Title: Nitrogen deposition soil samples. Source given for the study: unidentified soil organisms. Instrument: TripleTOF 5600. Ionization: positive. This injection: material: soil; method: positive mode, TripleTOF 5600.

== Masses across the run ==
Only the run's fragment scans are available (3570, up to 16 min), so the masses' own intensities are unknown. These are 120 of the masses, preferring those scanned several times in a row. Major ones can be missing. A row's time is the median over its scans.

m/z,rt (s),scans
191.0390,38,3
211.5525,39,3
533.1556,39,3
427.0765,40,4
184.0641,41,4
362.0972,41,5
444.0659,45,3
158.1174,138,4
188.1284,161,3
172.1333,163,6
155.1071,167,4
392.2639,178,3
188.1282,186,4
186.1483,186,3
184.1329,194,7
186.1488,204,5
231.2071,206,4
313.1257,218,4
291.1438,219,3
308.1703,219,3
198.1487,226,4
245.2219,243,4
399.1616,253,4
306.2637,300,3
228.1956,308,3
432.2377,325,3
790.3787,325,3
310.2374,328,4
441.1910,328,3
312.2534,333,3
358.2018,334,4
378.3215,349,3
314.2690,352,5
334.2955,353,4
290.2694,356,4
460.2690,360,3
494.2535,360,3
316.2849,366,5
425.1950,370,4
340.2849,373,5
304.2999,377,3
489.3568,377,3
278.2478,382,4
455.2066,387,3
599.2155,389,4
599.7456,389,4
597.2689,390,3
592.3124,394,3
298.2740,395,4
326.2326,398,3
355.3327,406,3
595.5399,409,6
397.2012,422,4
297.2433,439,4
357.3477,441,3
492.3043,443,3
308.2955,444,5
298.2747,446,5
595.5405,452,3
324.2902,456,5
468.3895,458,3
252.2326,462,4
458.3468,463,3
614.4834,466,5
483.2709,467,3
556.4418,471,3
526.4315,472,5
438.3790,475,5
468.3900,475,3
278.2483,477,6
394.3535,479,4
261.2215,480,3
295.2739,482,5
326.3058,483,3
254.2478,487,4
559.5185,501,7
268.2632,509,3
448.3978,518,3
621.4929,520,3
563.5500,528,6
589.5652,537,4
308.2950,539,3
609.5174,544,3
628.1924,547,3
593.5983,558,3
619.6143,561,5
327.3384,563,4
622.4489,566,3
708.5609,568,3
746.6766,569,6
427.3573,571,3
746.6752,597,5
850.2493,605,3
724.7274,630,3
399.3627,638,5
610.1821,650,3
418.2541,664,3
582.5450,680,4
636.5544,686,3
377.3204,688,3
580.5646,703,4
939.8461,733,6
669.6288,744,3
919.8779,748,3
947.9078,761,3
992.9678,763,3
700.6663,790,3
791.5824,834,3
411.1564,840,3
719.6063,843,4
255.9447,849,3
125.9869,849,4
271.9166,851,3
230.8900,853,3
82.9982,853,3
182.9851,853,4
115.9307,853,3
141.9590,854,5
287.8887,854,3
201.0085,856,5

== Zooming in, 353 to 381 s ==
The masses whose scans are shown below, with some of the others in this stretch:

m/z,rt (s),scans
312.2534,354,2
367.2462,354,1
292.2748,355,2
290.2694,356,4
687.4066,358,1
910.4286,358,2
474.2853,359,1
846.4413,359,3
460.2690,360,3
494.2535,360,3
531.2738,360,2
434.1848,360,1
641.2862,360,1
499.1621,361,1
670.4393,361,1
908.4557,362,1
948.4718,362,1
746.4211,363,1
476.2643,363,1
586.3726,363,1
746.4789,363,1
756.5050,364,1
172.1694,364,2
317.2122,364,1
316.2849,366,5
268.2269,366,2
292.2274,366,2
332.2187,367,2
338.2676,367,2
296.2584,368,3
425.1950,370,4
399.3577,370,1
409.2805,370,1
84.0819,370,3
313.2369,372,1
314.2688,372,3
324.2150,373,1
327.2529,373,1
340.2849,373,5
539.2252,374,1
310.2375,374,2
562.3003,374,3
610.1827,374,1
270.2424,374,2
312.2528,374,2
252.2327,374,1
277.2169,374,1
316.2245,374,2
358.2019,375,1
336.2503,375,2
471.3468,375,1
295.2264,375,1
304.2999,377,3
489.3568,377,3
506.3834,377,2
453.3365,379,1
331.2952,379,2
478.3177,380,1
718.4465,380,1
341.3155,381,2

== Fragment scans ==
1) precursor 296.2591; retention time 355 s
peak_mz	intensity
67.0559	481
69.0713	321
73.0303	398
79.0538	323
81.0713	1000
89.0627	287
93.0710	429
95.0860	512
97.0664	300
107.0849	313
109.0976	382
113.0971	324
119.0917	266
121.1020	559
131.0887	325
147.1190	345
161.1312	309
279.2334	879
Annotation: The ion is C18H34NO2+.
Peaks: 279.2334 C18H31O2+ loss of NH3; 161.1312 C12H17+; 121.1020 C9H13+ loss of C9H21NO2; 113.0971 C7H13O+ loss of C11H21NO; 107.0849 C8H11+ loss of C10H23NO2; 95.0860 C7H11+; 93.0710 C7H9+; 81.0713 C6H9+; 79.0538 C6H7+; 69.0713 C5H9+

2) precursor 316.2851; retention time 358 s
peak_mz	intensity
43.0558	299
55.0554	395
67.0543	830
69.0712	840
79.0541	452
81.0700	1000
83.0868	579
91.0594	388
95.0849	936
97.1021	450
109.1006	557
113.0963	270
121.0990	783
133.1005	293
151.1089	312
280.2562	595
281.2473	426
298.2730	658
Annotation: Likely formula C18H37NO3 ([M+H]+, ion C18H38NO3+). Class: Fatty Acyls.
Peaks: 298.2730 C18H36NO2+ loss of H2O; 281.2473 C18H33O2+ loss of H2O + NH3; 133.1005 C10H13+; 113.0963 C7H13O+; 109.1006 C8H13+; 97.1021 C7H13+; 95.0849 C7H11+; 83.0868 C6H11+; 81.0700 C6H9+; 79.0541 C6H7+; 69.0712 C5H9+; 67.0543 C5H7+; 55.0554 C4H7+

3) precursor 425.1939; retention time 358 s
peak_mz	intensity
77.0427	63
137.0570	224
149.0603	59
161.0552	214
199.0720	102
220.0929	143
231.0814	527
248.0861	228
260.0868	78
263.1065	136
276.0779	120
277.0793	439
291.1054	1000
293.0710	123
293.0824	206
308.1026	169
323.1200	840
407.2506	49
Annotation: Tentative composition C25H29O6+. A better scan would help confirm this. Some main peaks are unassigned, so the spectrum may be mixed.

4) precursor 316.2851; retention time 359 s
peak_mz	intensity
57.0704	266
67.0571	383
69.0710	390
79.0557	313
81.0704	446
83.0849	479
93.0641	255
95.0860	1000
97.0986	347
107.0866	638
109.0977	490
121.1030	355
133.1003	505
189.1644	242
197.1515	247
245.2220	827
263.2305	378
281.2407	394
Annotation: The ion is C18H38NO3+. Some main peaks are unassigned, so the spectrum may be mixed.

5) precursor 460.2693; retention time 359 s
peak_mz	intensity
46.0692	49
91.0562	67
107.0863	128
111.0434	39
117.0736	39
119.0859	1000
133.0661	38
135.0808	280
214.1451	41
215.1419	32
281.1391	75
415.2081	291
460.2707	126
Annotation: Small ions: 119.0859 C9H11+, 107.0863 C8H11+. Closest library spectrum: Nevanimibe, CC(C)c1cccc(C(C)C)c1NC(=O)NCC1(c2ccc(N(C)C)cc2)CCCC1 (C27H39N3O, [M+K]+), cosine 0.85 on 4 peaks; too weak to name it.

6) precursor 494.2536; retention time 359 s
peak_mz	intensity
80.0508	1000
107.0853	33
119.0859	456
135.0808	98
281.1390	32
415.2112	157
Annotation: Small ions: 119.0859 C9H11+, 80.0508 C5H6N+. Tentative formulas, best first: C29H36NO6+, score 0.42.

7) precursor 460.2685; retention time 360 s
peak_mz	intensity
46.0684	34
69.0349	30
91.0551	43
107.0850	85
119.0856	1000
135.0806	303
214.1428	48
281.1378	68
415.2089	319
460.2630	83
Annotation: Precursor loses C2H7N to 415.2089. Tentative formulas, best first: C26H38NO6+, score 0.53. Assuming C26H38NO6+: assigned ions: 415.2089 C24H31O6+, 281.1378 C15H21O5+, 214.1428 C11H20NO3+, 135.0806 C9H11O+, 119.0856 C9H11+, 107.0850 C8H11+, 91.0551 C7H7+.

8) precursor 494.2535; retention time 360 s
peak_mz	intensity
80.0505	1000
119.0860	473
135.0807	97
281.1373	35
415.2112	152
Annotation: Small ions: 119.0860 C9H11+, 80.0505 C5H6N+. Tentative formulas, best first: C29H36NO6+, score 0.39.

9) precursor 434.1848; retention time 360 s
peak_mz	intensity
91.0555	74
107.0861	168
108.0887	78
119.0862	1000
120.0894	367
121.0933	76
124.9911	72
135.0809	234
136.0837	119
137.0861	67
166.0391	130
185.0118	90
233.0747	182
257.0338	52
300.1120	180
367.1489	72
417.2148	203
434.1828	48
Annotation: Small ions: 119.0862 C9H11+, 107.0861 C8H11+.

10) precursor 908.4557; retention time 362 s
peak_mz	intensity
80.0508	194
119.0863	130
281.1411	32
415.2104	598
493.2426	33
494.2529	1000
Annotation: Small ions: 119.0863 C9H11+, 80.0508 C5H6N+.

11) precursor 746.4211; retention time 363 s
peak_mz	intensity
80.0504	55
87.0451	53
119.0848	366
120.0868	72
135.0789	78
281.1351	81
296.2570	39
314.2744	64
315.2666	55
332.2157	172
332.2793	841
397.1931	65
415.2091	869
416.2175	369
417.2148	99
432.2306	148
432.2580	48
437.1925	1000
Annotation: Small ions: 87.0451 C4H7O2+, 80.0504 C5H6N+.

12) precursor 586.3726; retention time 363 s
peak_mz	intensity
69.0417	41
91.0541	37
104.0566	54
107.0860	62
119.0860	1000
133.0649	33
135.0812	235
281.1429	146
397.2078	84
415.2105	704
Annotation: Small ions: 119.0860 C9H11+, 107.0860 C8H11+.

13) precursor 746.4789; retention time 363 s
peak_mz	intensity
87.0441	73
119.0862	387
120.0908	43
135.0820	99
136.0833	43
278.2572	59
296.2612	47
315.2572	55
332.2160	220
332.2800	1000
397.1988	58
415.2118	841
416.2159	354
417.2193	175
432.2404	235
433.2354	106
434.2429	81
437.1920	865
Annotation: Small ions: 119.0862 C9H11+, 87.0441 C4H7O2+.

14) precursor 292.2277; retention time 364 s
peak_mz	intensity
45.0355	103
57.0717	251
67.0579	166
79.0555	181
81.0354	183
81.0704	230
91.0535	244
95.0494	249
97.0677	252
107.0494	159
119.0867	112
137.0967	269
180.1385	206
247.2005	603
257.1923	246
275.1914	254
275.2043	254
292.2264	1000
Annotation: Tentative composition C18H30NO2+.

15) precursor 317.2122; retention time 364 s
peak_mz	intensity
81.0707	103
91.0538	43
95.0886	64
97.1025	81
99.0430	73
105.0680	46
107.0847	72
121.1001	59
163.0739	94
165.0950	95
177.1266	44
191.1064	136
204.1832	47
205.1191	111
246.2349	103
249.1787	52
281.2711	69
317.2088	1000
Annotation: Tentative composition C20H29O3+.

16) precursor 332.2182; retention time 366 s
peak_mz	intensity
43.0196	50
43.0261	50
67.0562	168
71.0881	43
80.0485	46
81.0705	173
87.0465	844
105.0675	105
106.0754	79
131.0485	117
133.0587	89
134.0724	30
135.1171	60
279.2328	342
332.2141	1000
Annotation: Small ions: 135.1171 C10H15+, 81.0705 C6H9+.

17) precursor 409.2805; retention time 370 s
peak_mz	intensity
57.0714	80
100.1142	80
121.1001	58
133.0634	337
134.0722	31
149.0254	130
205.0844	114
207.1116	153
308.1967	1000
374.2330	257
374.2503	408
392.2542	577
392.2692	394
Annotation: Tentative composition C21H37N4O4+.
Peaks: 392.2542 C21H34N3O4+ loss of NH3; 308.1967 C16H26N3O3+ loss of C5H11NO; 207.1116 C11H15N2O2+; 121.1001 C9H13+; 57.0714 C4H9+
Possible structures for C21H33N3O4 [M+NH4]+ (probability): CC(C)(C)C(=O)Nc1cc(NC(=O)C(C)(C)C)c(O)c(NC(=O)C(C)(C)C)c1 (in silico), p=0.17; none of these, p=0.83

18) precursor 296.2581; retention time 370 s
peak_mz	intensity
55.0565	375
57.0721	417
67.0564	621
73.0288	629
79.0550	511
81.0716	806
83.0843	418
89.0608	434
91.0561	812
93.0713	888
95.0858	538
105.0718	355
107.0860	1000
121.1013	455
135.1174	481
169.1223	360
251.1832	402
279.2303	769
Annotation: The ion is C18H34NO2+. A better scan would help confirm this.
Peaks: 279.2303 C18H31O2+ loss of NH3; 169.1223 C10H17O2+ loss of C8H17N; 135.1174 C10H15+ loss of C8H19NO2; 121.1013 C9H13+ loss of C9H21NO2; 107.0860 C8H11+ loss of C10H23NO2; 95.0858 C7H11+; 93.0713 C7H9+; 83.0843 C6H11+; 79.0550 C6H7+; 73.0288 C3H5O2+

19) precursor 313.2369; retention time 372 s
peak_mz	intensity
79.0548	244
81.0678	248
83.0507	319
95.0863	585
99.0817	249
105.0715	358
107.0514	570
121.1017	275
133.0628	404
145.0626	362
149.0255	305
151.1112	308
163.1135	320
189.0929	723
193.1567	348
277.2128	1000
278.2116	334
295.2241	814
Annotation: Tentative composition C18H33O4+.

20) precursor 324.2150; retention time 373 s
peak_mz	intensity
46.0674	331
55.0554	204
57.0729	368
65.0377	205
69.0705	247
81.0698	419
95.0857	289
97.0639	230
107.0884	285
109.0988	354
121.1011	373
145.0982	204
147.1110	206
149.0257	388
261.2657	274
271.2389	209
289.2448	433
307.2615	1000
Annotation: Small ions: 95.0857 C7H11+, 81.0698 C6H9+, 69.0705 C5H9+, 55.0554 C4H7+.

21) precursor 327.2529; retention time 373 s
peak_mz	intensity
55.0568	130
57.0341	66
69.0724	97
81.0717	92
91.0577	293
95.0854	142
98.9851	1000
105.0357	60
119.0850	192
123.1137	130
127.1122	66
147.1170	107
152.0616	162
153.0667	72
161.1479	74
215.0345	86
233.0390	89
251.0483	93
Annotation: Tentative composition C19H35O4+. This spectrum alone may not be enough to confirm it. Some main peaks are unassigned, so the spectrum may be mixed.

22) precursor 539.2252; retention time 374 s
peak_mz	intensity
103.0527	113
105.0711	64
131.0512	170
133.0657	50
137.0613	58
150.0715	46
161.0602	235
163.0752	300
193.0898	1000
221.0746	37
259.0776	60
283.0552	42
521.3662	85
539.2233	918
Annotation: The ion is C28H36NaO9+. Another ion of the same compound would help confirm this.

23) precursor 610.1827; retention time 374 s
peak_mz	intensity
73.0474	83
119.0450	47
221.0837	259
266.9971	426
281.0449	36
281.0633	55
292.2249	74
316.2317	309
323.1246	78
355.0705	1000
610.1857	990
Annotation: Likely siloxane background ion. A better scan would help confirm this.

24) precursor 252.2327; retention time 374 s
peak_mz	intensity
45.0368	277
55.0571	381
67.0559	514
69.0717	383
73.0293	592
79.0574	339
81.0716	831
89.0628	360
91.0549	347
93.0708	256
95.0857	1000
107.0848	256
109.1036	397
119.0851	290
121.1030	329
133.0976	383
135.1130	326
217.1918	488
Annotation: The ion is C16H30NO+. A better scan would help confirm this. Some main peaks are unassigned, so the spectrum may be mixed.

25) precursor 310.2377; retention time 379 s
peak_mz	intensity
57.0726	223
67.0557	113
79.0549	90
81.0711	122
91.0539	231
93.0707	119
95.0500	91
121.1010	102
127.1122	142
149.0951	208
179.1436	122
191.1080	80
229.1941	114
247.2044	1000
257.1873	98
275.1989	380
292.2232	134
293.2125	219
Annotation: The ion is C18H32NO3+.
Peaks: 293.2125 C18H29O3+ loss of NH3; 275.1989 C18H27O2+ loss of H2O + NH3; 247.2044 C17H27O+ loss of CH5NO2; 229.1941 C17H25+; 179.1436 C12H19O+ loss of C6H13NO2; 149.0951 C10H13O+ loss of C8H19NO2; 127.1122 C8H15O+ loss of C10H17NO2; 121.1010 C9H13+ loss of C9H19NO3; 95.0500 C6H7O+; 93.0707 C7H9+; 91.0539 C7H7+; 81.0711 C6H9+; 79.0549 C6H7+; 67.0557 C5H7+

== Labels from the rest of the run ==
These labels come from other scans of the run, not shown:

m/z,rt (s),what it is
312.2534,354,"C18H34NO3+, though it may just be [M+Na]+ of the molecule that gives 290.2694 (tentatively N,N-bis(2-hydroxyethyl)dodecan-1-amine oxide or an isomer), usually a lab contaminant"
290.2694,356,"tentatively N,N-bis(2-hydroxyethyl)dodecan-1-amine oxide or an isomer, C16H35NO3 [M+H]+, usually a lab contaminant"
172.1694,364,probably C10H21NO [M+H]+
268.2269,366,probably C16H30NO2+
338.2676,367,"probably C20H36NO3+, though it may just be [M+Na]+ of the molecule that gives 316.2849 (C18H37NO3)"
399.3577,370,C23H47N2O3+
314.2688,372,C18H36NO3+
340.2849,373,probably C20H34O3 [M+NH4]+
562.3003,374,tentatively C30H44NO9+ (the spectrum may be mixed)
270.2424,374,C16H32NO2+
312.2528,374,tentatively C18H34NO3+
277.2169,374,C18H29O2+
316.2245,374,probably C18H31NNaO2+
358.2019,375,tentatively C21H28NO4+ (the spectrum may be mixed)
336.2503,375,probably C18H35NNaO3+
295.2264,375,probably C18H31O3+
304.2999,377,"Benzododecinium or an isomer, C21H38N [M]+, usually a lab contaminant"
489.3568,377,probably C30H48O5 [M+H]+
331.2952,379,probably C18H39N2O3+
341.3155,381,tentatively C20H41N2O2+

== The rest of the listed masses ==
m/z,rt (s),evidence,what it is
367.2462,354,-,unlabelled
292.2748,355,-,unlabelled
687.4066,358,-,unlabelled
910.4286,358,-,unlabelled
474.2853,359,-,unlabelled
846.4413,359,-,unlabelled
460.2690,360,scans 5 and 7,unlabelled
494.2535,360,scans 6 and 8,unlabelled
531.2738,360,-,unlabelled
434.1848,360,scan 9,unlabelled
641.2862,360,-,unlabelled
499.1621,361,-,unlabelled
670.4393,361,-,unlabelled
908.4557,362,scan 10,unlabelled
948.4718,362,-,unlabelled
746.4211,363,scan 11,unlabelled
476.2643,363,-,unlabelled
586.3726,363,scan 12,unlabelled
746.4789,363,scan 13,unlabelled
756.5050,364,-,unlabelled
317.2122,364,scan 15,tentatively C20H29O3+
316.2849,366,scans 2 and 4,probably C18H37NO3 [M+H]+
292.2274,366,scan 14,tentatively C18H30NO2+
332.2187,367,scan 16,unlabelled
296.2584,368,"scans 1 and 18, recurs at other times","C18H34NO2+ (perhaps background, or a peak's tail)"
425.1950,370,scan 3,tentatively C25H29O6+ (the spectrum may be mixed)
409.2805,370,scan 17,tentatively C21H37N4O4+
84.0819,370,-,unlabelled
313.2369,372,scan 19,tentatively C18H33O4+
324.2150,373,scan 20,unlabelled
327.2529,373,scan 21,tentatively C19H35O4+ (the spectrum may be mixed)
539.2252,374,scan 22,probably C28H36NaO9+
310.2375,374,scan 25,C18H32NO3+
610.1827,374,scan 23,probably a siloxane background ion
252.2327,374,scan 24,probably C16H30NO+ (the spectrum may be mixed)
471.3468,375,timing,probably [M+H-H2O]+ of the molecule that gives 489.3568 (C30H48O5)
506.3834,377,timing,probably [M+NH4]+ of the molecule that gives 489.3568 (C30H48O5)
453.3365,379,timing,probably [M+H-2H2O]+ of the molecule that gives 489.3568 (C30H48O5)
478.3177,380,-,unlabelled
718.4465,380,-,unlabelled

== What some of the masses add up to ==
- At 377 s, 4 masses probably come from one molecule, C30H48O5: 489.3568 [M+H]+, 506.3834 [M+NH4]+, 471.3468 [M+H-H2O]+ and 453.3365 [M+H-2H2O]+.